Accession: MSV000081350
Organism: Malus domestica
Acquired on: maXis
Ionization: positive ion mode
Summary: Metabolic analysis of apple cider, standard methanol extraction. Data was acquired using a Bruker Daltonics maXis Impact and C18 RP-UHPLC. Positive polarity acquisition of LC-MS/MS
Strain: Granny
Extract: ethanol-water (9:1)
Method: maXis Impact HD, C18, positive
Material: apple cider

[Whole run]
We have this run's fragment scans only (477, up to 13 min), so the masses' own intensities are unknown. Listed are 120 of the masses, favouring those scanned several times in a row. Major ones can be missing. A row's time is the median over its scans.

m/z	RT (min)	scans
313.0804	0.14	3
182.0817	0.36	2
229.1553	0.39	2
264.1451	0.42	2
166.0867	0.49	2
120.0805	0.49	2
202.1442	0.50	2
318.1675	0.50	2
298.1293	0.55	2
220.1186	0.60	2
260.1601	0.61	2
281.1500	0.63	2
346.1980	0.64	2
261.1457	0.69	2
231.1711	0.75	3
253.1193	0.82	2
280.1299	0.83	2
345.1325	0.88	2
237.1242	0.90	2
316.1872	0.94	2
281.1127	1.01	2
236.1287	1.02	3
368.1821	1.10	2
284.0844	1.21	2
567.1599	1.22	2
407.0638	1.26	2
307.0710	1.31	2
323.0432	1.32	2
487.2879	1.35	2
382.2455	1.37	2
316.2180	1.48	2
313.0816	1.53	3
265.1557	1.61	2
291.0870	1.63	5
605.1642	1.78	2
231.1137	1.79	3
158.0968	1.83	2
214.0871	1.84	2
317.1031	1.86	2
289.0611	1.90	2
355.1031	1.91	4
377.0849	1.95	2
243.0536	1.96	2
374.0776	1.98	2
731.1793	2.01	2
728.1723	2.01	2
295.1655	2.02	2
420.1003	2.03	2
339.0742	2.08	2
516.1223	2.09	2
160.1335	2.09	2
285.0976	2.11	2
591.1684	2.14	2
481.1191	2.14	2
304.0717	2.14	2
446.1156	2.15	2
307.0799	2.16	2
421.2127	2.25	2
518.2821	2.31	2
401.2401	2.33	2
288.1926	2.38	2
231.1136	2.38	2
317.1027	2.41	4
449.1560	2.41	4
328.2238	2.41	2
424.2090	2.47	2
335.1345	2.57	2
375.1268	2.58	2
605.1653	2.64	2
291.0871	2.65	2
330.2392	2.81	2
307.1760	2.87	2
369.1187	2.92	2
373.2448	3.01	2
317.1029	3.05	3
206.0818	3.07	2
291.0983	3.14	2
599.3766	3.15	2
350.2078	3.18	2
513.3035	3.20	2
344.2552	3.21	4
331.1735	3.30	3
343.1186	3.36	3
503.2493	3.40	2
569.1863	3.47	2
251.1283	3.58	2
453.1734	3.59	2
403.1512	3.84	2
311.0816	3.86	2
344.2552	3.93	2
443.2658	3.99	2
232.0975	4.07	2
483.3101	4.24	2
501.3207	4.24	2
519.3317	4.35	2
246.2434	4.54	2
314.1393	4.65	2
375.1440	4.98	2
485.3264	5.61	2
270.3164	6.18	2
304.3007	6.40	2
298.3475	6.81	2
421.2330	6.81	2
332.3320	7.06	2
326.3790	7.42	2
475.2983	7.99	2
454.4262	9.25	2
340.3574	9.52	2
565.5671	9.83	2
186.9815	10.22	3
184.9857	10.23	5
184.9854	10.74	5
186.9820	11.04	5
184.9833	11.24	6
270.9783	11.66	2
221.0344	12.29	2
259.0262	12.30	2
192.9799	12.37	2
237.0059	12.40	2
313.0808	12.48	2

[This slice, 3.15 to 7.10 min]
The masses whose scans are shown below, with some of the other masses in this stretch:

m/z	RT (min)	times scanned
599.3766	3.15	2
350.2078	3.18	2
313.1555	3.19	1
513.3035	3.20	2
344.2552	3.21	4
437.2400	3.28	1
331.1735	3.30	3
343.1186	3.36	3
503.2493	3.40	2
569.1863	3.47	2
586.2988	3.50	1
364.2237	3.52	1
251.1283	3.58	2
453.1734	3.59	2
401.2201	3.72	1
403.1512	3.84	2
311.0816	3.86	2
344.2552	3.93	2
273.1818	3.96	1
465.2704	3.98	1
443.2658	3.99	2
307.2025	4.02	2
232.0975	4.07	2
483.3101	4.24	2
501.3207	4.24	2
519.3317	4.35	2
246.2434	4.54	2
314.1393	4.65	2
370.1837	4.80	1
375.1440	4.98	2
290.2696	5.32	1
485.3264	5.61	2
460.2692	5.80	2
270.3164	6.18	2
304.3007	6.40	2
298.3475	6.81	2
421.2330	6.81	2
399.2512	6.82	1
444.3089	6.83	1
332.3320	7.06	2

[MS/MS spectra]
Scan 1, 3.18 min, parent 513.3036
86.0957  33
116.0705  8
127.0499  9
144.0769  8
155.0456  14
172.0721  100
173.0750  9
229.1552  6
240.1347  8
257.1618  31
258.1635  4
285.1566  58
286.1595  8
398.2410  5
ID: Likely formula C23H40N6O7 ([M+H]+, ion C23H41N6O7+). Confidence 0.99. Likely class: Polypeptides.
Peak formulas, by exact mass:
240.1347 = C11H18N3O3+
229.1552 = C11H21N2O3+
172.0721 = C6H10N3O3+
155.0456 = C6H7N2O3+
144.0769 = C5H10N3O2+
127.0499 = C5H7N2O2+
116.0705 = C5H10NO2+
86.0957 = C5H12N+

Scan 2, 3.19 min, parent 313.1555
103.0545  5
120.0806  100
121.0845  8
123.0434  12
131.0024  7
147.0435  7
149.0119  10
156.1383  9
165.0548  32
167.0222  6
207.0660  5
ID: [M+H]+ of C18H20N2O3; a weak lead is Phe-Phe, NC(Cc1ccccc1)C(=O)NC(Cc1ccccc1)C(=O)O or something close to it. Confidence 0.56. Likely class: Carboxylic acids and derivatives.
Peak formulas, by exact mass:
165.0548 = C9H9O3+
147.0435 = C9H7O2+
123.0434 = C7H7O2+
120.0806 = C8H10N+
103.0545 = C8H7+

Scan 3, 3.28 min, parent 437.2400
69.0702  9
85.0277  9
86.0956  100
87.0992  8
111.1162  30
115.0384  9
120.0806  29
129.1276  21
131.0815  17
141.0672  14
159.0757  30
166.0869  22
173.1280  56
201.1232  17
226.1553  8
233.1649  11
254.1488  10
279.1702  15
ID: Likely formula C21H32N4O6 ([M+H]+, ion C21H33N4O6+). Confidence 0.98. Likely class: Polypeptides.
Structure candidates for C21H32N4O6 [M+H]+, most likely first:
CCC(C)C(NC(=O)C(CO)NC(=O)C(C)N)C(=O)NC(Cc1ccccc1)C(=O)O (in silico), p=0.12
CC(C)CC(NC(=O)C(CO)NC(=O)C(C)N)C(=O)NC(Cc1ccccc1)C(=O)O (in silico), p=0.03
not listed, p=0.85
Peak formulas, by exact mass:
279.1702 = C15H23N2O3+
254.1488 = C12H20N3O3+
233.1649 = C14H21N2O+
226.1553 = C11H20N3O2+
201.1232 = C9H17N2O3+
173.1280 = C8H17N2O2+
166.0869 = C9H12NO2+
159.0757 = C6H11N2O3+
131.0815 = C5H11N2O2+
129.1276 = C8H17O+
120.0806 = C8H10N+
115.0384 = C5H7O3+
111.1162 = C8H15+
86.0956 = C5H12N+
85.0277 = C4H5O2+
69.0702 = C5H9+

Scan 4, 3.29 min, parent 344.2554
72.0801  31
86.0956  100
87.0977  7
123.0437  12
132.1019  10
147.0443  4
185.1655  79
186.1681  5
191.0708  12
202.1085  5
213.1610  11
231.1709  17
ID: Likely formula C17H33N3O4 ([M+H]+, ion C17H34N3O4+). Confidence 0.99. Likely class: Polypeptides.
Peak formulas, by exact mass:
231.1709 = C11H23N2O3+
185.1655 = C10H21N2O+
147.0443 = C9H7O2+
132.1019 = C6H14NO2+
123.0437 = C7H7O2+
86.0956 = C5H12N+
72.0801 = C4H10N+

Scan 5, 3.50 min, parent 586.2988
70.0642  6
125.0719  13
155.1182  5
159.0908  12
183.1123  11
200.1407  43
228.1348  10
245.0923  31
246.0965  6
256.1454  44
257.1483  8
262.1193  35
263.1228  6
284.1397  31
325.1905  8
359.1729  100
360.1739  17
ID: Likely formula C28H39N7O7 ([M+H]+, ion C28H40N7O7+). Confidence 0.92. Likely class: Polypeptides.
Structure candidates for C28H39N7O7 [M+H]+, most likely first:
CCC(C)C(NC(=O)C(N)CC(N)=O)C(=O)N1CCCC1C(=O)NC(Cc1c[nH]c2ccccc12)C(=O)NCC(=O)O (in silico), p=0.09
CC(C)CC(NC(=O)C(N)CC(N)=O)C(=O)N1CCCC1C(=O)NC(Cc1c[nH]c2ccccc12)C(=O)NCC(=O)O (in silico), p=0.04
not listed, p=0.87
Peak formulas, by exact mass:
325.1905 = C20H25N2O2+
284.1397 = C16H18N3O2+
256.1454 = C17H20O2+•
245.0923 = C13H13N2O3+
228.1348 = C10H18N3O3+
183.1123 = C9H15N2O2+
159.0908 = C10H11N2+
155.1182 = C8H15N2O+
70.0642 = C4H8N+

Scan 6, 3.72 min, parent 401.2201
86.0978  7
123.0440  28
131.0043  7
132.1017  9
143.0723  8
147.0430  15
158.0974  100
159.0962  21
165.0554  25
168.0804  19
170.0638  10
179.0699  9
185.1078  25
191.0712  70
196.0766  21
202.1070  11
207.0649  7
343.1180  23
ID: Low-mass fragments fit 132.1017 C6H14NO2+, 123.0440 C7H7O2+.

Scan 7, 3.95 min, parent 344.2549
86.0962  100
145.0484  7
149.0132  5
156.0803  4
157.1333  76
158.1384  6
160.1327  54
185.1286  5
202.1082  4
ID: Likely formula C17H33N3O4 ([M+H]+, ion C17H34N3O4+). Confidence 0.99. Likely class: Polypeptides.
Peak formulas, by exact mass:
185.1286 = C9H17N2O2+
160.1327 = C8H18NO2+
157.1333 = C8H17N2O+
156.0803 = C11H10N+
86.0962 = C5H12N+

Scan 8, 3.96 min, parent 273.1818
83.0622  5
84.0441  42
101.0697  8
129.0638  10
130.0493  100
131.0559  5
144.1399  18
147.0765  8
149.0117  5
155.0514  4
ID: C13H24N2O4, [M+H]+, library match (level 2). SMILES CCCCCCCC(=O)NC(CCC(N)=O)C(=O)O.
Peak formulas, by exact mass:
147.0765 = C5H11N2O3+ (*NC(CCC(N)=O)C(=O)O)
130.0493 = C5H8NO3+ (*C(CCC(N)=O)C(=O)O)
84.0441 = C4H6NO+

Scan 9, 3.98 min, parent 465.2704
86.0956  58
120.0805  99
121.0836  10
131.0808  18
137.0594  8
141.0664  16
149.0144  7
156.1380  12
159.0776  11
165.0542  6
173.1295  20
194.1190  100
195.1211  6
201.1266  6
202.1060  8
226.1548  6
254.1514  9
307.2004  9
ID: Low-mass fragments fit 156.1380 C9H18NO+, 131.0808 C5H11N2O2+, 120.0805 C8H10N+.

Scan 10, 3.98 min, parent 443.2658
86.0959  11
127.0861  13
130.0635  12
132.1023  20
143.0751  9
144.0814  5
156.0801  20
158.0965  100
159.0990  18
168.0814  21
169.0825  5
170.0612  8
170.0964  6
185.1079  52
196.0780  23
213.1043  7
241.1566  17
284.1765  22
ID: Likely formula C24H34N4O4 ([M+H]+, ion C24H35N4O4+). Confidence 0.95.
Peak formulas, by exact mass:
241.1566 = C15H19N3+•
185.1079 = C12H13N2+
170.0964 = C12H12N+
168.0814 = C12H10N+
158.0965 = C11H12N+
156.0801 = C11H10N+
144.0814 = C10H10N+
132.1023 = C6H14NO2+
127.0861 = C6H11N2O+
86.0959 = C5H12N+

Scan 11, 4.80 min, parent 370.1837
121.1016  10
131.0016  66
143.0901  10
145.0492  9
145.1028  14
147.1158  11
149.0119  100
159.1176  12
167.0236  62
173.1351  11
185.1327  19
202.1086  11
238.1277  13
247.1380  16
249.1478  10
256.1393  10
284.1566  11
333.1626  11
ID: Low-mass fragments fit 121.1016 C9H13+.

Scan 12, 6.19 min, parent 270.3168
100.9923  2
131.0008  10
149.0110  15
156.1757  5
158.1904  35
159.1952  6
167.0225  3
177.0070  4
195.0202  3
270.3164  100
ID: Tentative composition C18H40N+. This scan alone may not settle the call.

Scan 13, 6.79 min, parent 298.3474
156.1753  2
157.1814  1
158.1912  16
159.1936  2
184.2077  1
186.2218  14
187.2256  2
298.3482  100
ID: Ion formula C20H44N+; adduct and structure open. This scan alone may not settle the call.

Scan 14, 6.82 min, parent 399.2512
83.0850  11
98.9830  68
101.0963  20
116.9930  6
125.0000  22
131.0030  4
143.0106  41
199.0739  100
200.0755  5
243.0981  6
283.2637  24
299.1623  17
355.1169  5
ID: Ion formula C18H40O7P+; adduct and structure open. Another ion of the same compound would help confirm this.

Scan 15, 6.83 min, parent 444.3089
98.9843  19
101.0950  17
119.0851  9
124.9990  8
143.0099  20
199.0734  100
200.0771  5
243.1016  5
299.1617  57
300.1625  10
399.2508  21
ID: Likely formula C20H43O7P ([M+NH4]+, ion C20H47NO7P+). Confidence 0.84.
Structure candidates for C20H43O7P [M+NH4]+, most likely first:
CCCCCCOCCOP(=O)(OCCOCCCC)OCCOCCCC (in silico), p=0.10
not listed, p=0.90
Peak formulas, by exact mass:
399.2508 = C18H40O7P+ (loss of C2H7N)
299.1617 = C12H28O6P+
199.0734 = C6H16O5P+
143.0099 = C2H8O5P+
124.9990 = C2H6O4P+
119.0851 = C9H11+
98.9843 = H4O4P+

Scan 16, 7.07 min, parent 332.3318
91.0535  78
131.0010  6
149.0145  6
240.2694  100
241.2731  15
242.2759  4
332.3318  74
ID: Benzyl-dimethyl-tetradecylammonium, CCCCCCCCCCCCCC[N+](C)(C)Cc1ccccc1 or a close isomer (C23H42N, [M]+).

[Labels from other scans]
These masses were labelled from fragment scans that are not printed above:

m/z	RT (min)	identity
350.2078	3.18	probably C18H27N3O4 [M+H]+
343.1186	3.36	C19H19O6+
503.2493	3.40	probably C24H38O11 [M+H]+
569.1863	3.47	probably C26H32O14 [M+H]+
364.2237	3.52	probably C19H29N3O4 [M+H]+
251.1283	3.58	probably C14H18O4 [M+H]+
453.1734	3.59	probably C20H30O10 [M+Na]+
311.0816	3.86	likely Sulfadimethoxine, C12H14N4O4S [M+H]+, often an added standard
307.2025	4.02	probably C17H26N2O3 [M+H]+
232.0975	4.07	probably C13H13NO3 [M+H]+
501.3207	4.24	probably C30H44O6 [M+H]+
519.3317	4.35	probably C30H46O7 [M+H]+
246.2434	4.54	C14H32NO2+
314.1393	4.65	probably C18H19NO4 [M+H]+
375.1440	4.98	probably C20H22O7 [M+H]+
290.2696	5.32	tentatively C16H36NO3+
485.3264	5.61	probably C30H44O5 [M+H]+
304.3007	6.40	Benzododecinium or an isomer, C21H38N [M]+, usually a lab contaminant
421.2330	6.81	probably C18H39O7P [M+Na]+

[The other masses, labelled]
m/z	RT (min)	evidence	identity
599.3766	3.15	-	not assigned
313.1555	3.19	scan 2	tentatively Phe-Phe or an isomer, C18H20N2O3 [M+H]+
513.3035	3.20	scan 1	probably C23H40N6O7 [M+H]+
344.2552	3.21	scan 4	probably C17H33N3O4 [M+H]+
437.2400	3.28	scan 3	probably C21H32N4O6 [M+H]+
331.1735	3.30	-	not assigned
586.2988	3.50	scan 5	probably C28H39N7O7 [M+H]+
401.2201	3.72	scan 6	not assigned
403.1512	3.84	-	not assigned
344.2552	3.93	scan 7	probably C17H33N3O4 [M+H]+
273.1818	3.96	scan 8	putatively CCCCCCCC(=O)NC(CCC(N)=O)C(=O)O, C13H24N2O4 [M+H]+
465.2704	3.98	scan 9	not assigned
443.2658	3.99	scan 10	probably C24H34N4O4 [M+H]+
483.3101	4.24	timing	probably [M+H-H2O]+ of the molecule that gives 501.3207 (C30H44O6)
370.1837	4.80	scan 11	not assigned
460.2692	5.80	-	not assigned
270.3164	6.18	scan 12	tentatively C18H40N+
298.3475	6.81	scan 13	probably C20H44N+
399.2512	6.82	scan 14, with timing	probably [M+H]+ of the molecule that gives 421.2330 (C18H39O7P)
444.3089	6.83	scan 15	probably C20H43O7P [M+NH4]+
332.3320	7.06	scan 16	likely Benzyl-dimethyl-tetradecylammonium or an isomer, C23H42N [M]+, usually a lab contaminant

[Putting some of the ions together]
- At 4.24 min, 2 masses probably come from one molecule, C30H44O6: 501.3207 [M+H]+ and 483.3101 [M+H-H2O]+.
- At 6.81 min, 2 masses probably come from one molecule, C18H39O7P: 421.2330 [M+Na]+ and 399.2512 [M+H]+.